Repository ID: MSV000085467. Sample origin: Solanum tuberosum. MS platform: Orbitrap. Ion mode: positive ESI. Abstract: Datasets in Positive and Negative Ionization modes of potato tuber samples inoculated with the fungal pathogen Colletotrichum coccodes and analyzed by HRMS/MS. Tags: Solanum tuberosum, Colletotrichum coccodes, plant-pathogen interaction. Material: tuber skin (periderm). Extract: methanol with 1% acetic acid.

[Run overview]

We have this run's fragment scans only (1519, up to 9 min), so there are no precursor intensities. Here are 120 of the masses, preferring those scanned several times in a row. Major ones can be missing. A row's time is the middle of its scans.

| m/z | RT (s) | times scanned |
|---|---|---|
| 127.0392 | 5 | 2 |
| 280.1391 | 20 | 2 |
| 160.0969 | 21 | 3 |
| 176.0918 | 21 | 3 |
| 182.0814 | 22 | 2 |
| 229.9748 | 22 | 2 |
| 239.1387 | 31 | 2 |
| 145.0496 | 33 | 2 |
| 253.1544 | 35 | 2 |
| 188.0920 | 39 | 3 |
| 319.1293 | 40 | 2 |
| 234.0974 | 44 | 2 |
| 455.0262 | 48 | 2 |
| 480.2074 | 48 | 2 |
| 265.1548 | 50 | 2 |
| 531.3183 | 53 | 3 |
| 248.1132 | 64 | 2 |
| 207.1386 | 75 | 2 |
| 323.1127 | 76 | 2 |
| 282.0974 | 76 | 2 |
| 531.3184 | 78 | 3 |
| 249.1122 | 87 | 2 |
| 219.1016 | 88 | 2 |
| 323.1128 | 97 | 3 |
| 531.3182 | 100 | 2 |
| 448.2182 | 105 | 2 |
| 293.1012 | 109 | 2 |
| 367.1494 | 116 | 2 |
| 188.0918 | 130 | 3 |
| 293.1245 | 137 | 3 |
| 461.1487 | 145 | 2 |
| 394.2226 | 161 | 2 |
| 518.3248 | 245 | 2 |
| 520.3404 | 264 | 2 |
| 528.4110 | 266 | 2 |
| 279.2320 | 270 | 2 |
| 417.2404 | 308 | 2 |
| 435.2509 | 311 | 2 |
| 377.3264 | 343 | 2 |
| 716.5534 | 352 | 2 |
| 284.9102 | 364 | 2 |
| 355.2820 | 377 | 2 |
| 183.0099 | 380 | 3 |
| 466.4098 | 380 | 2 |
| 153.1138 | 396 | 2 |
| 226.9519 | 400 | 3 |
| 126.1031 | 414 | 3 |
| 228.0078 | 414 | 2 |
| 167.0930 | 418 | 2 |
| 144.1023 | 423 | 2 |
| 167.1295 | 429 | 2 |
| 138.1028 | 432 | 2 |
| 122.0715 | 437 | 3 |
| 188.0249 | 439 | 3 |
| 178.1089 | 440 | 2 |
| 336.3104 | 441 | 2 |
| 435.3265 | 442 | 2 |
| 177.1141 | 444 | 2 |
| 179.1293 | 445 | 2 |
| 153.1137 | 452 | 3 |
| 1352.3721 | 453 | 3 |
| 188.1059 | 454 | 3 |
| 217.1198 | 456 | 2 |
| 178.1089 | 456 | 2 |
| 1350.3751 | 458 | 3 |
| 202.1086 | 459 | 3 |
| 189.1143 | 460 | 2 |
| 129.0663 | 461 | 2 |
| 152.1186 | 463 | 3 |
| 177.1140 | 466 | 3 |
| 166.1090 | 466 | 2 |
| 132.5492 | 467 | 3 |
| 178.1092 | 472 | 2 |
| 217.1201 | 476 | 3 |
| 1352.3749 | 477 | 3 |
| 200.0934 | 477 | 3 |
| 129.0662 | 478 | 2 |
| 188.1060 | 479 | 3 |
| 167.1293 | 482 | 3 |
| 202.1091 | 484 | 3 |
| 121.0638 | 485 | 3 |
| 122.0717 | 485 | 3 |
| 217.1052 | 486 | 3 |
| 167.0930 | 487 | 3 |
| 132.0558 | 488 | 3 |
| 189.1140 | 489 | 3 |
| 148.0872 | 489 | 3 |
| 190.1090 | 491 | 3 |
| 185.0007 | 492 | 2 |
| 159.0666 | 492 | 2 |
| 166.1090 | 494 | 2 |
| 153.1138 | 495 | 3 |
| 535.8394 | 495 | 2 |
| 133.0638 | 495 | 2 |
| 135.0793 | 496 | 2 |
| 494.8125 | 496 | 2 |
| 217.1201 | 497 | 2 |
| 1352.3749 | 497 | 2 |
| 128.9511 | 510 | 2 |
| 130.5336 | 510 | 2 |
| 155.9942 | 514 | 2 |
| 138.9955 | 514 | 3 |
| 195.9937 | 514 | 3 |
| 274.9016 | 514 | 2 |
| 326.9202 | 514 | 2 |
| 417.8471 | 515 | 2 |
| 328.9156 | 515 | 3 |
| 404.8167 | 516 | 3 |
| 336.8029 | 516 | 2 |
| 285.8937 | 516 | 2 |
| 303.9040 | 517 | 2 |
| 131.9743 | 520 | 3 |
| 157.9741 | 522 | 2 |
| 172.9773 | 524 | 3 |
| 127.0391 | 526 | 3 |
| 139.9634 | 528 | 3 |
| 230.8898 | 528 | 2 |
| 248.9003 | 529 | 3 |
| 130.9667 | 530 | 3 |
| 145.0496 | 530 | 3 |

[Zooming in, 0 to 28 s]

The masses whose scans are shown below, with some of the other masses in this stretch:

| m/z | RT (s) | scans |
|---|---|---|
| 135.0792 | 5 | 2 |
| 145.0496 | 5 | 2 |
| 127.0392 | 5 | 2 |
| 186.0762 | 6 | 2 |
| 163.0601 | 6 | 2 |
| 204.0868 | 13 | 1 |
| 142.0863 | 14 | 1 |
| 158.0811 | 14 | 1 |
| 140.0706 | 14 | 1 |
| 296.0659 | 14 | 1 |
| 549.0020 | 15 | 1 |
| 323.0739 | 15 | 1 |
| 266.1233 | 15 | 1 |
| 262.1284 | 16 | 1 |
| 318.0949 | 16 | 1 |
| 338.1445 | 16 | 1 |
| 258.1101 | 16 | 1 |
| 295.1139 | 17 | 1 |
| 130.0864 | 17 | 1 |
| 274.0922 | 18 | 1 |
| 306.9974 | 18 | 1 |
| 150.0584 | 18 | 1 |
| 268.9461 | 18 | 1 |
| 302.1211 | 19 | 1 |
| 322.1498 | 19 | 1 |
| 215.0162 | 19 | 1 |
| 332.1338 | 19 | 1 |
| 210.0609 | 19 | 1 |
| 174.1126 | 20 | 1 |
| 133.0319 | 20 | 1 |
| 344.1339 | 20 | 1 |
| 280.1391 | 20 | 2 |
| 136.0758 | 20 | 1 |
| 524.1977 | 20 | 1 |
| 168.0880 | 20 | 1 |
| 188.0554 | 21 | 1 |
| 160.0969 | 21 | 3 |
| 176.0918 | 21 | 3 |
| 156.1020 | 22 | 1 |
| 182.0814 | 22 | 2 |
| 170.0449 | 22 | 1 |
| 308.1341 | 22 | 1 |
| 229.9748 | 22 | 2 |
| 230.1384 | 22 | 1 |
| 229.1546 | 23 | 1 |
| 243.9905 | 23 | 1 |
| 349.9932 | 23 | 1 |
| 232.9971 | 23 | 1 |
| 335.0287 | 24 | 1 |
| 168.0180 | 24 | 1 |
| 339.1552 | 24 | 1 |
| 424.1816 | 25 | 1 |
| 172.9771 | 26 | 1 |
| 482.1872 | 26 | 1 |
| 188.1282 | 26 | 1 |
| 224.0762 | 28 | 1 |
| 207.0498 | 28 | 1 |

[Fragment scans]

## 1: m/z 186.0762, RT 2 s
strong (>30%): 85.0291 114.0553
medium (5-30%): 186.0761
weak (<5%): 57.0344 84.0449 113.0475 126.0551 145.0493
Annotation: The ion is C8H12NO4+.
Peak assignments: 186.0761: precursor | 126.0551: C6H8NO2+ loss of C2H4O2 | 114.0553: C5H8NO2+ loss of C3H4O2 | 85.0291: C4H5O2+

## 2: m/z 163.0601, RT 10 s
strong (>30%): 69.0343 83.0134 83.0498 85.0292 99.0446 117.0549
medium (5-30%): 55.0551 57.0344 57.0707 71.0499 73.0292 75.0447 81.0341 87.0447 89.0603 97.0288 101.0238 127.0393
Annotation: The ion is C6H11O5+.
Peak assignments: 127.0393: C6H7O3+ loss of 2 H2O | 117.0549: C5H9O3+ loss of CH2O2 | 101.0238: C4H5O3+ loss of C2H6O2 | 99.0446: C5H7O2+ loss of CH2O2 + H2O | 97.0288: C5H5O2+ | 89.0603: C4H9O2+ loss of C2H2O3 | 87.0447: C4H7O2+ loss of C2H4O3 | 85.0292: C4H5O2+ loss of C2H6O3 | 83.0498: C5H7O+ loss of CH4O4 | 83.0134: C4H3O2+ | 81.0341: C5H5O+ | 75.0447: C3H7O2+ loss of C3H4O3 | 73.0292: C3H5O2+ loss of C3H6O3 | 71.0499: C4H7O+ loss of C2H4O4 | 69.0343: C4H5O+ loss of C2H6O4 | 57.0707: C4H9+ | 57.0344: C3H5O+ | 55.0551: C4H7+

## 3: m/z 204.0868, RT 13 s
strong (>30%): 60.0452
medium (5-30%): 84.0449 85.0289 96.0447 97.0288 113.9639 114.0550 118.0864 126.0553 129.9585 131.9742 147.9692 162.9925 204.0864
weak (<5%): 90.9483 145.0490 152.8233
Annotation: The ion is C8H14NO5+.
Chance of each structure for C8H15NO6 [M+H-H2O]+: N-Acetyl-glucopyranosylamine, CC(=O)NC1OC(CO)C(O)C(O)C1O: 0.13 | none of these: 0.87
Peak assignments: 204.0864: precursor | 145.0490: C6H9O4+ loss of C2H5NO | 126.0553: C6H8NO2+ loss of C2H6O3 | 118.0864: C5H12NO2+ loss of C3H2O3 | 114.0550: C5H8NO2+ loss of C3H6O3 | 97.0288: C5H5O2+ | 96.0447: C5H6NO+ | 85.0289: C4H5O2+ | 84.0449: C4H6NO+ | 60.0452: C2H6NO+

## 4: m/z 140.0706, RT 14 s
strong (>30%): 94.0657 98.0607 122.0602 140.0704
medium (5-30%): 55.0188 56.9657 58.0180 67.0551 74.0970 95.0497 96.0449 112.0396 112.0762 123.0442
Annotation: The ion is C7H10NO2+.
Peak assignments: 140.0704: precursor | 123.0442: C7H7O2+ loss of NH3 | 122.0602: C7H8NO+ loss of H2O | 112.0762: C6H10NO+ loss of CO | 112.0396: C5H6NO2+ loss of C2H4 | 98.0607: C5H8NO+ loss of C2H2O | 96.0449: C5H6NO+ loss of C2H4O | 95.0497: C6H7O+ loss of CH3NO | 94.0657: C6H8N+ loss of CH2O2 | 67.0551: C5H7+ loss of C2H3NO2 | 55.0188: C3H3O+ loss of C4H7NO

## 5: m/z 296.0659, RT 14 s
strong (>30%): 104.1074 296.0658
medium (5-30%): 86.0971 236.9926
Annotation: [M+K]+ of C8H20NO6P: Glycero-3-phosphocholine, C[N+](C)(C)CCOP(=O)([O-])OCC(O)CO.
Chance of each structure for C8H20NO6P [M+K]+: Glycero-3-phosphocholine, C[N+](C)(C)CCOP(=O)([O-])OCC(O)CO: 0.95 | none of these: 0.05
Peak assignments: 296.0658: precursor | 236.9926: C5H11KO6P+ from *CCOP(=O)([O-])OCC(O)CO | 104.1074: C5H14NO+ choline | 86.0971: C5H12N+

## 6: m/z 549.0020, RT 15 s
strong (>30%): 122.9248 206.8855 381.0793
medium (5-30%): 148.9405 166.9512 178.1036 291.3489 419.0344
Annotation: Reads as inorganic or metal-containing ion.

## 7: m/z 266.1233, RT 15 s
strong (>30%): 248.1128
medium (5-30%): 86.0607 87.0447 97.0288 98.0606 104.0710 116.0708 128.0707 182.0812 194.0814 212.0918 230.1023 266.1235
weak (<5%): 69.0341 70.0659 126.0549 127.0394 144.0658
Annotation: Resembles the [M+H]+ spectrum of a known compound (O=CC(NCC(O)CO)C(O)C(O)C(O)CO, m/z 254.1234); the precursor differs by +C. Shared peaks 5, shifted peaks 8. Likely C10H19NO7, observed as [M+H]+. Treat the relationship as a lead only.
Peak assignments: 266.1235: precursor | 248.1128: C10H18NO6+ loss of H2O | 230.1023: C10H16NO5+ loss of 2 H2O | 212.0918: C10H14NO4+ loss of 3 H2O | 194.0814: C10H12NO3+ | 182.0812: C9H12NO3+ | 144.0658: C6H10NO3+ | 128.0707: C6H10NO2+ | 127.0394: C6H7O3+ | 126.0549: C6H8NO2+ | 116.0708: C5H10NO2+ | 104.0710: C4H10NO2+ | 98.0606: C5H8NO+ | 97.0288: C5H5O2+ | 86.0607: C4H8NO+

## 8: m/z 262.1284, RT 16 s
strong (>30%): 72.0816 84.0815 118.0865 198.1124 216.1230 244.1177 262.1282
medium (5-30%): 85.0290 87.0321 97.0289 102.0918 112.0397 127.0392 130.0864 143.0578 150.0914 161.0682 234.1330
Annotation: The ion is C11H20NO6+.
Peak assignments: 262.1282: precursor | 244.1177: C11H18NO5+ loss of H2O | 216.1230: C10H18NO4+ loss of CH2O2 | 198.1124: C10H16NO3+ loss of CH2O2 + H2O | 150.0914: C9H12NO+ | 130.0864: C6H12NO2+ | 127.0392: C6H7O3+ | 118.0865: C5H12NO2+ | 112.0397: C5H6NO2+ | 102.0918: C5H12NO+ | 97.0289: C5H5O2+ | 85.0290: C4H5O2+ | 84.0815: C5H10N+ | 72.0816: C4H10N+

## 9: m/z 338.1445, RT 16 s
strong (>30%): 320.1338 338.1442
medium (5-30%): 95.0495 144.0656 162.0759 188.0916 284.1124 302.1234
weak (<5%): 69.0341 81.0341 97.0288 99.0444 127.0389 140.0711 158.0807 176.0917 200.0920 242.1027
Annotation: C13H24NO9+; most likely C13H23NO9 as [M+H]+. No structure assigned.
Chance of each structure for C13H23NO9 [M+H]+: O=CC(NC1C=C(CO)C(O)C(O)C1O)C(O)C(O)C(O)CO: 0.09 | OCC1=CC(NC2C(O)C(O)COC2(O)CO)C(O)C(O)C1O: 0.04 | OCC1=CC(NC2OC(CO)C(O)C(O)C2O)C(O)C(O)C1O (in silico): 0.04 | OCC1=CC(NCC2OC(O)C(O)C(O)C2O)C(O)C(O)C1O (in silico): 0.03 | none of these: 0.80
Peak assignments: 338.1442: precursor | 320.1338: C13H22NO8+ loss of H2O | 302.1234: C13H20NO7+ loss of 2 H2O | 284.1124: C13H18NO6+ loss of 3 H2O | 188.0916: C8H14NO4+ | 176.0917: C7H14NO4+ | 162.0759: C6H12NO4+ | 144.0656: C6H10NO3+ | 97.0288: C5H5O2+ | 95.0495: C6H7O+

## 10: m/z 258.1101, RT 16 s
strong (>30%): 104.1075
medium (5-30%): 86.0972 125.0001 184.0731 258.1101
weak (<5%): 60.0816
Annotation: Comes out with scan 5, and the two masses fit one molecule, C8H20NO6P, as [M+K]+ there and [M+H]+ here. Going by this scan only: C8H21NO6P, seen as [M]+. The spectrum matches Glycero-3-phosphocholine, C[N+](C)(C)CCOP(=O)(O)OCC(O)CO (MSI level 2).
Peak assignments: 258.1101: precursor | 184.0731: C5H15NO4P+ loss of C3H6O2 | 125.0001: C2H6O4P+ | 104.1075: C5H14NO+ | 86.0972: C5H12N+ | 60.0816: C3H10N+

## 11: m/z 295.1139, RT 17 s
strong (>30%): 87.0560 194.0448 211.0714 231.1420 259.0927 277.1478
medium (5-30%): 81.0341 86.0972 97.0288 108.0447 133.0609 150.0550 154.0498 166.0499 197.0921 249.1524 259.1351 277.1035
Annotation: C10H19N2O8+; most likely C10H18N2O8 as [M+H]+. No structure assigned.
Chance of each structure for C10H18N2O8 [M+H]+: NC(=O)CC(N)C(=O)OC(C=O)C(O)C(O)C(O)CO: 0.23 | Fructose-asparagine, NC(=O)CC(NCC(=O)C(O)C(O)C(O)CO)C(=O)O: 0.06 | none of these: 0.71
Peak assignments: 277.1035: C10H17N2O7+ loss of H2O | 259.0927: C10H15N2O6+ loss of 2 H2O | 211.0714: C9H11N2O4+ | 197.0921: C9H13N2O3+ | 194.0448: C9H8NO4+ | 166.0499: C8H8NO3+ | 154.0498: C7H8NO3+ | 150.0550: C8H8NO2+ | 133.0609: C4H9N2O3+ | 108.0447: C6H6NO+ | 97.0288: C5H5O2+ | 87.0560: C3H7N2O+ | 86.0972: C5H12N+ | 81.0341: C5H5O+

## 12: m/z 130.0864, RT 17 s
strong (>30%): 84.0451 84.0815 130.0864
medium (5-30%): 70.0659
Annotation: The ion is C6H12NO2+. May be an in-source fragment.
Peak assignments: 130.0864: precursor | 84.0815: C5H10N+ loss of CH2O2 | 84.0451: C4H6NO+ loss of C2H6O | 70.0659: C4H8N+ loss of C2H4O2

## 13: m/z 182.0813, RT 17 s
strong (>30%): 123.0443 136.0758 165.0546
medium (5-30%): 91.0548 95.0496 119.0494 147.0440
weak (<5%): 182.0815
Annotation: The ion is C9H12NO3+.
Peak assignments: 182.0815: precursor | 165.0546: C9H9O3+ loss of NH3 | 147.0440: C9H7O2+ loss of H2O + NH3 | 136.0758: C8H10NO+ loss of CH2O2 | 123.0443: C7H7O2+ loss of C2H5NO | 119.0494: C8H7O+ loss of CH5NO2 | 95.0496: C6H7O+ loss of C3H5NO2 | 91.0548: C7H7+ loss of C2H5NO3

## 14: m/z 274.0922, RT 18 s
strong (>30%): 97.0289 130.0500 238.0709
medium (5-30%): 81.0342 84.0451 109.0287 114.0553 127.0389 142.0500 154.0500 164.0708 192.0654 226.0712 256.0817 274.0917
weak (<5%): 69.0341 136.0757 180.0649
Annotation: The ion is C11H16NO7+. Class: Carboxylic acids and derivatives.
Chance of each structure for C11H17NO8 [M+H-H2O]+: N-Fructosyl pyroglutamate, O=C(O)C1CCC(=O)N1CC1(O)OC(CO)C(O)C1O: 0.12 | O=C(O)C1CCC(=O)N1CC1(O)OCC(O)C(O)C1O: 0.07 | O=C(CN1C(=O)CCC1C(=O)O)C(O)C(O)C(O)CO: 0.04 | none of these: 0.77
Peak assignments: 274.0917: precursor | 256.0817: C11H14NO6+ loss of H2O | 238.0709: C11H12NO5+ loss of 2 H2O | 226.0712: C10H12NO5+ loss of CH4O2 | 192.0654: C10H10NO3+ | 164.0708: C9H10NO2+ | 154.0500: C7H8NO3+ | 142.0500: C6H8NO3+ | 130.0500: C5H8NO3+ | 127.0389: C6H7O3+ | 114.0553: C5H8NO2+ | 109.0287: C6H5O2+ | 97.0289: C5H5O2+ | 84.0451: C4H6NO+ | 81.0342: C5H5O+

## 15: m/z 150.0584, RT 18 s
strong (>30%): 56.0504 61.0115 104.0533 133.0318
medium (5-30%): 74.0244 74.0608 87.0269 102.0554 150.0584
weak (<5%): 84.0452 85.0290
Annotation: Putatively Methionine (C5H11NO2S, [M+H]+): CSCCC(N)C(=O)O.
Peak assignments: 150.0584: precursor | 133.0318: C5H9O2S+ loss of NH3 | 104.0533: C4H10NS+ loss of CH2O2 | 102.0554: C4H8NO2+ loss of CH4S | 87.0269: C4H7S+ loss of CH5NO2 | 85.0290: C4H5O2+ | 84.0452: C4H6NO+ | 74.0608: C3H8NO+ loss of C2H4OS | 74.0244: C2H4NO2+ loss of C3H8S | 61.0115: C2H5S+ loss of C3H7NO2 | 56.0504: C3H6N+ loss of C2H6O2S

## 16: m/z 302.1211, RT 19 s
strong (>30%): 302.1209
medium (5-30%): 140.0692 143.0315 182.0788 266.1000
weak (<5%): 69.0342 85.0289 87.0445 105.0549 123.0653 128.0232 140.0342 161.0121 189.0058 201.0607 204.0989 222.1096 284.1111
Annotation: C11H21NNaO7+; most likely C11H21NO7 as [M+Na]+. No structure assigned.
Chance of each structure for C11H21NO7 [M+Na]+: CC(C)C(NC(C=O)C(O)C(O)C(O)CO)C(=O)O: 0.12 | N-(1-deoxy-fructopyranos-1-yl)-valine betaine, CC(C)C(NCC1(O)OCC(O)C(O)C1O)C(=O)O: 0.05 | none of these: 0.83
Peak assignments: 302.1209: precursor | 284.1111: C11H19NNaO6+ loss of H2O | 222.1096: C10H17NNaO3+ loss of CH4O4 | 182.0788: C7H13NNaO3+ | 143.0315: C4H8NaO4+ | 140.0692: C5H11NNaO2+ | 140.0342: C6H6NO3+ | 123.0653: C4H11O4+ | 105.0549: C4H9O3+ | 87.0445: C4H7O2+ | 85.0289: C4H5O2+ | 69.0342: C4H5O+

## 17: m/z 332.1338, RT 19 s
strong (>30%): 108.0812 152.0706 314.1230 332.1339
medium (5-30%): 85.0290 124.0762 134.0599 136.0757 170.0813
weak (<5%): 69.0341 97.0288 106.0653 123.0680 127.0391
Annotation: The ion is C14H22NO8+.
Peak assignments: 332.1339: precursor | 314.1230: C14H20NO7+ loss of H2O | 170.0813: C8H12NO3+ | 152.0706: C8H10NO2+ | 136.0757: C8H10NO+ | 134.0599: C8H8NO+ | 124.0762: C7H10NO+ | 108.0812: C7H10N+ | 85.0290: C4H5O2+

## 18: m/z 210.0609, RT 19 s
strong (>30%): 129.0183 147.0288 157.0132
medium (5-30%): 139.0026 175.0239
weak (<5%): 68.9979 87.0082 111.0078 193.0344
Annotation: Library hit: Citric acid; C6H8O7; [M+NH4]+; O=C(O)CC(O)(CC(=O)O)C(=O)O.
Peak assignments: 193.0344: C6H9O7+ loss of NH3 | 175.0239: C6H7O6+ loss of H2O + NH3 | 157.0132: C6H5O5+ loss of 2 H2O + NH3 | 147.0288: C5H7O5+ loss of CH5NO2 | 129.0183: C5H5O4+ | 111.0078: C5H3O3+ | 87.0082: C3H3O3+ | 68.9979: C3HO2+

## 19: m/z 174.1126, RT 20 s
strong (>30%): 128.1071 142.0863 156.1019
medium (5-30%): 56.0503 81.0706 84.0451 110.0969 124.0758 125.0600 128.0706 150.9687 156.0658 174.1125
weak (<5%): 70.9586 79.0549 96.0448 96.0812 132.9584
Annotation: C8H16NO3+; most likely C8H15NO3 as [M+H]+. No structure assigned.
Peak assignments: 174.1125: precursor | 156.1019: C8H14NO2+ loss of H2O | 142.0863: C7H12NO2+ loss of CH4O | 128.1071: C7H14NO+ loss of CH2O2 | 128.0706: C6H10NO2+ loss of C2H6O | 125.0600: C7H9O2+ | 124.0758: C7H10NO+ | 110.0969: C7H12N+ loss of CH2O2 + H2O | 96.0812: C6H10N+ loss of C2H6O3 | 84.0451: C4H6NO+ loss of C4H10O2 | 81.0706: C6H9+ loss of C2H7NO3 | 56.0503: C3H6N+

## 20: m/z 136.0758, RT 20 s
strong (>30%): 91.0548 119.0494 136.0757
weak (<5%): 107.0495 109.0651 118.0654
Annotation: The ion is C8H10NO+. May be an in-source fragment.
Peak assignments: 136.0757: precursor | 119.0494: C8H7O+ loss of NH3 | 118.0654: C8H8N+ loss of H2O | 91.0548: C7H7+ loss of CH3NO

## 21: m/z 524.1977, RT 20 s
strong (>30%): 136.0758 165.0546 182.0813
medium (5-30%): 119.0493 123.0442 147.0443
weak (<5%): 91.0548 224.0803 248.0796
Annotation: The ion is best explained as C21H34NO14+.
Peak assignments: 182.0813: C9H12NO3+ | 165.0546: C9H9O3+ | 147.0443: C9H7O2+ | 123.0442: C7H7O2+ | 119.0493: C8H7O+

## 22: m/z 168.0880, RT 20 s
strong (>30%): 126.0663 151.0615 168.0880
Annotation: C6H10N5O+; most likely C6H9N5O as [M+H]+. No structure assigned.
Peak assignments: 168.0880: precursor | 151.0615: C6H7N4O+ loss of NH3 | 126.0663: C5H8N3O+ loss of CH2N2

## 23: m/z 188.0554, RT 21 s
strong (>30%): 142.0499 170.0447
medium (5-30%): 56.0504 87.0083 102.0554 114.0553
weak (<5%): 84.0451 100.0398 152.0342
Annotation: The ion is C7H10NO5+.
Chance of each structure for C7H9NO5 [M+H]+: Macpca, O=C(O)CC(=O)NC1(C(=O)O)CC1: 0.22 | none of these: 0.78
Peak assignments: 170.0447: C7H8NO4+ loss of H2O | 142.0499: C6H8NO3+ loss of CH2O2 | 114.0553: C5H8NO2+ loss of C2H2O3 | 102.0554: C4H8NO2+ loss of C3H2O3 | 87.0083: C3H3O3+ | 56.0504: C3H6N+

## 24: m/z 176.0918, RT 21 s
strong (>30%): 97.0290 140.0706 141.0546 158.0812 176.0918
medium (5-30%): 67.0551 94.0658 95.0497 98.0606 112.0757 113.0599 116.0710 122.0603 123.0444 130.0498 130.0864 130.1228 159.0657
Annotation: C7H14NO4+; most likely C7H13NO4 as [M+H]+. No structure assigned.
Chance of each structure for C7H13NO4 [M+H]+: Calistegin B2, OC1C2CCC(O)(N2)C(O)C1O: 0.07 | 3,5-dihydroxy-7-iminoheptanoic acid, N=CCC(O)CC(O)CC(=O)O: 0.06 | none of these: 0.87
Peak assignments: 176.0918: precursor | 159.0657: C7H11O4+ loss of NH3 | 158.0812: C7H12NO3+ loss of H2O | 141.0546: C7H9O3+ loss of H2O + NH3 | 140.0706: C7H10NO2+ loss of 2 H2O | 130.0864: C6H12NO2+ loss of CH2O2 | 130.0498: C5H8NO3+ loss of C2H6O | 123.0444: C7H7O2+ loss of 2 H2O + NH3 | 122.0603: C7H8NO+ loss of 3 H2O | 116.0710: C5H10NO2+ loss of C2H4O2 | 113.0599: C6H9O2+ loss of CH5NO2 | 112.0757: C6H10NO+ loss of CH2O2 + H2O | 98.0606: C5H8NO+ loss of C2H6O3 | 97.0290: C5H5O2+ | 95.0497: C6H7O+ | 94.0658: C6H8N+ | 67.0551: C5H7+

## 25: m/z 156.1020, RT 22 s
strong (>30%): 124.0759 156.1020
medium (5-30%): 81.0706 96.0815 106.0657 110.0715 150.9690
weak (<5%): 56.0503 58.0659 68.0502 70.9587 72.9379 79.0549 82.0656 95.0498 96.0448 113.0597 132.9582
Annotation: Appears at about the same time as scan 19, and together they fit one molecule, C8H15NO3, as [M+H]+ there and [M+H-H2O]+ here. So this ion is probably C8H14NO2+.
Chance of each structure for C8H13NO2 [M+H]+: methyl 7-azabicyclo[2.2.1]heptane-2-carboxylate, COC(=O)C1CC2CCC1N2: 0.06 | Pyrrolam B, COC12CCCN1C(=O)CC2: 0.04 | methyl 2,3,4,7-tetrahydro-1H-azepine-5-carboxylate, COC(=O)C1=CCNCCC1: 0.03 | none of these: 0.87
Peak assignments: 156.1020: precursor | 124.0759: C7H10NO+ loss of CH4O | 106.0657: C7H8N+ | 96.0815: C6H10N+ loss of C2H4O2 | 96.0448: C5H6NO+ loss of C3H8O | 95.0498: C6H7O+ loss of C2H7NO | 81.0706: C6H9+ loss of C2H5NO2 | 79.0549: C6H7+ loss of C2H7NO2 | 68.0502: C4H6N+ loss of C4H8O2 | 58.0659: C3H8N+ loss of C5H6O2 | 56.0503: C3H6N+

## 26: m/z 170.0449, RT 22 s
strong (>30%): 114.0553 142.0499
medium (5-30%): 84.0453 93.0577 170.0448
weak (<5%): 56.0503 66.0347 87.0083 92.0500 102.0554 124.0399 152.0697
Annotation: The ion is C7H8NO4+.
Peak assignments: 170.0448: precursor | 142.0499: C6H8NO3+ loss of CO | 114.0553: C5H8NO2+ loss of C2O2 | 92.0500: C6H6N+ loss of CH2O4 | 84.0453: C4H6NO+ loss of C3H2O3 | 56.0503: C3H6N+

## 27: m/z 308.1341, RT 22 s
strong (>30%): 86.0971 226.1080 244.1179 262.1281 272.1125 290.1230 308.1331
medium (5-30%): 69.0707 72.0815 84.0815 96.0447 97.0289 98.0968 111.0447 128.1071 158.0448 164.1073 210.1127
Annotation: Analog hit: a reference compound | CC(C)(C)C(N)C(=O)OCC(=O)C(O)C(O)C(O)CO | [M+H]+ | delta +13.9793 | +O -H2. (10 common, 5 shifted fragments) So [M+H]+ of C12H21NO8. The scaffold is a hypothesis.
Peak assignments: 308.1331: precursor | 290.1230: C12H20NO7+ loss of H2O | 272.1125: C12H18NO6+ loss of 2 H2O | 262.1281: C11H20NO6+ loss of CH2O2 | 244.1179: C11H18NO5+ loss of CH2O2 + H2O | 226.1080: C11H16NO4+ | 210.1127: C11H16NO3+ | 164.1073: C10H14NO+ | 128.1071: C7H14NO+ | 98.0968: C6H12N+ | 97.0289: C5H5O2+ | 86.0971: C5H12N+ | 84.0815: C5H10N+ | 69.0707: C5H9+

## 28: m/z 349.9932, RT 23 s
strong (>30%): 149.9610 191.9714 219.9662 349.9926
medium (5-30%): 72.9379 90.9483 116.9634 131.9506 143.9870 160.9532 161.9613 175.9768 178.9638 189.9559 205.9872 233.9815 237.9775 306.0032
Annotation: Reads as inorganic or metal-containing ion.

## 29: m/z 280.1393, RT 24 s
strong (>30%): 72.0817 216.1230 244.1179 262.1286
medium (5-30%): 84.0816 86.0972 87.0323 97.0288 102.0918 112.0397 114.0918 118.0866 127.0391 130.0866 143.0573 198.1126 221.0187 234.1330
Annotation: Appears at about the same time as scan 16, and the two masses fit one molecule, C11H21NO7, as [M+Na]+ there and [M+H]+ here. So this ion is probably C11H22NO7+.
Peak assignments: 262.1286: C11H20NO6+ loss of H2O | 244.1179: C11H18NO5+ loss of 2 H2O | 216.1230: C10H18NO4+ loss of CH2O2 + H2O | 198.1126: C10H16NO3+ | 130.0866: C6H12NO2+ | 118.0866: C5H12NO2+ | 114.0918: C6H12NO+ | 102.0918: C5H12NO+ | 97.0288: C5H5O2+ | 86.0972: C5H12N+ | 84.0816: C5H10N+ | 72.0817: C4H10N+

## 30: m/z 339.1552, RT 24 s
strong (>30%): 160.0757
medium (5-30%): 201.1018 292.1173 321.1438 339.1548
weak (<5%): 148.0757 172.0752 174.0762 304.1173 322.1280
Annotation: C16H23N2O6+; most likely C16H22N2O6 as [M+H]+. No structure assigned.
Chance of each structure for C16H22N2O6 [M+H]+: Oc1ccc2[nH]cc(CCNCC3(O)OCC(O)C(O)C3O)c2c1: 0.11 | OCC1OC(O)C(NCCc2c[nH]c3ccc(O)cc23)C(O)C1O (in silico): 0.04 | OCC1OC(NCCc2c[nH]c3ccc(O)cc23)C(O)C(O)C1O (in silico): 0.04 | none of these: 0.81
Peak assignments: 339.1548: precursor | 322.1280: C16H20NO6+ loss of NH3 | 201.1018: C12H13N2O+ | 160.0757: C10H10NO+

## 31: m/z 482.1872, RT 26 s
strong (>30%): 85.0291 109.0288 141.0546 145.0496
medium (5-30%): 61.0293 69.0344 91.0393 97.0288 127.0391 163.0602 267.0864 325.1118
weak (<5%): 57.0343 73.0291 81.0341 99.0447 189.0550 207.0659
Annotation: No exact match. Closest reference: Orcinol gentiobioside, Cc1cc(O)cc(OC2OC(COC3OC(CO)C(O)C(O)C3O)C(O)C(O)C2O)c1 ([M+NH4]+ 466.1919), shifted by +15.9949 (+O). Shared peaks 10, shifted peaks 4. That gives C19H28O13 ([M+NH4]+). Reads as an extra oxygen (hydroxylated or oxidized form). Treat the relationship as a lead only.
Peak assignments: 207.0659: C11H11O4+ | 163.0602: C6H11O5+ | 145.0496: C6H9O4+ | 141.0546: C7H9O3+ | 127.0391: C6H7O3+ | 109.0288: C6H5O2+ | 97.0288: C5H5O2+ | 85.0291: C4H5O2+ | 81.0341: C5H5O+ | 73.0291: C3H5O2+ | 69.0344: C4H5O+ | 61.0293: C2H5O2+ | 57.0343: C3H5O+

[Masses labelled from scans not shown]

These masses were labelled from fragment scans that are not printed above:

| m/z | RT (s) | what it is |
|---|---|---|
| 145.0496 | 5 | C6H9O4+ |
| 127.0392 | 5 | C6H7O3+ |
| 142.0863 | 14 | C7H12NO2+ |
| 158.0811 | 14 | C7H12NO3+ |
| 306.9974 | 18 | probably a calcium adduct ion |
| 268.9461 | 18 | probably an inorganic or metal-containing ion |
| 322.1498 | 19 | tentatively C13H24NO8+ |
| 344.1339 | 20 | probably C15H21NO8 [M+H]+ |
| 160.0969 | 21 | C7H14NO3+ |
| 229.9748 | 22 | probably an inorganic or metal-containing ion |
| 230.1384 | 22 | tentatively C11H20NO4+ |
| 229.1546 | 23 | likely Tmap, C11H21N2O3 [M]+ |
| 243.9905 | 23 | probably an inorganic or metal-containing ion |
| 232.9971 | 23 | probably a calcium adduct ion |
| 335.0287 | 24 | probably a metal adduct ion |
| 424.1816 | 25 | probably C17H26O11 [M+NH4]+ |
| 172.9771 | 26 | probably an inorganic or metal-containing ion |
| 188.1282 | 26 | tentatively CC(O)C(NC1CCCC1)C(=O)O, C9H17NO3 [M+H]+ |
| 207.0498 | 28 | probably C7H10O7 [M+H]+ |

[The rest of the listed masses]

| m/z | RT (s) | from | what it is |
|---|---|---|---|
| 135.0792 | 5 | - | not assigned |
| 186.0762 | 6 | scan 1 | C8H12NO4+ |
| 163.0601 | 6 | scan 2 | C6H11O5+ |
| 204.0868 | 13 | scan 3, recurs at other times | C8H14NO5+ (perhaps background, or a peak's tail) |
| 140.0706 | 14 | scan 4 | C7H10NO2+ |
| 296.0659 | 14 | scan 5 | Glycero-3-phosphocholine, C8H20NO6P [M+K]+ |
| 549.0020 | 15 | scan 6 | probably an inorganic or metal-containing ion |
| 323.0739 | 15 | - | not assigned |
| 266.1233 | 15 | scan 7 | probably C10H19NO7 [M+H]+ |
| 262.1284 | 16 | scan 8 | C11H20NO6+ |
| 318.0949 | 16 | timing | probably [M+K]+ of the molecule that gives 302.1211 (C11H21NO7) |
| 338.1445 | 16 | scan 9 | probably C13H23NO9 [M+H]+ |
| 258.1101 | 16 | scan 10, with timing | putatively Glycero-3-phosphocholine, C8H21NO6P [M]+, though it may just be [M+H]+ of the molecule that gives 296.0659 (Glycero-3-phosphocholine) |
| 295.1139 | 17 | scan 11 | probably C10H18N2O8 [M+H]+ |
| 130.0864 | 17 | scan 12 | C6H12NO2+ |
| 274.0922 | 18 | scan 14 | C11H16NO7+ |
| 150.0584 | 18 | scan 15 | putatively Methionine, C5H11NO2S [M+H]+ |
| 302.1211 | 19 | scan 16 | probably C11H21NO7 [M+Na]+ |
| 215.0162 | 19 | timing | probably [M+Na]+ of the molecule that gives 210.0609 (putatively Citric acid) |
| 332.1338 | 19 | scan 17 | C14H22NO8+ |
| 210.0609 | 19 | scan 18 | putatively Citric acid, C6H8O7 [M+NH4]+ |
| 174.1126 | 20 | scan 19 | probably C8H15NO3 [M+H]+ |
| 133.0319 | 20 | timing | probably [M+H-NH3]+ of the molecule that gives 150.0584 (putatively Methionine) |
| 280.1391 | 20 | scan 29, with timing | probably [M+H]+ of the molecule that gives 302.1211 (C11H21NO7) |
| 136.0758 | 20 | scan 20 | C8H10NO+ |
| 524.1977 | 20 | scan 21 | C21H34NO14+ |
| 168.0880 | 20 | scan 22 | probably C6H9N5O [M+H]+ |
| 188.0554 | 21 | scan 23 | C7H10NO5+ |
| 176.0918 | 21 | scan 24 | probably C7H13NO4 [M+H]+ |
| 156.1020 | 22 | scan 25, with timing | probably [M+H-H2O]+ of the molecule that gives 174.1126 (C8H15NO3) |
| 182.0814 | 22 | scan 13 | C9H12NO3+ |
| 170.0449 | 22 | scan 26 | C7H8NO4+ |
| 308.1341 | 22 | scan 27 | probably C12H21NO8 [M+H]+ |
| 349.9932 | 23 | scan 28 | probably an inorganic or metal-containing ion |
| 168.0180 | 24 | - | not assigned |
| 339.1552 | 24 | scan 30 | probably C16H22N2O6 [M+H]+ |
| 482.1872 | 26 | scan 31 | probably C19H28O13 [M+NH4]+ |
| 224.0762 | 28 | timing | probably [M+NH4]+ of the molecule that gives 207.0498 (C7H10O7) |

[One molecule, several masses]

- At 18 s, 2 masses probably come from one molecule, putatively Methionine (C5H11NO2S): 150.0584 [M+H]+ and 133.0319 [M+H-NH3]+.
- At 19 s, 3 masses probably come from one molecule, C11H21NO7: 302.1211 [M+Na]+, 280.1391 [M+H]+ and 318.0949 [M+K]+.
- At 19 s, 2 masses probably come from one molecule, putatively Citric acid (C6H8O7): 210.0609 [M+NH4]+ and 215.0162 [M+Na]+.
- At 20 s, 2 masses probably come from one molecule, C8H15NO3: 174.1126 [M+H]+ and 156.1020 [M+H-H2O]+.
- At 28 s, 2 masses probably come from one molecule, C7H10O7: 207.0498 [M+H]+ and 224.0762 [M+NH4]+.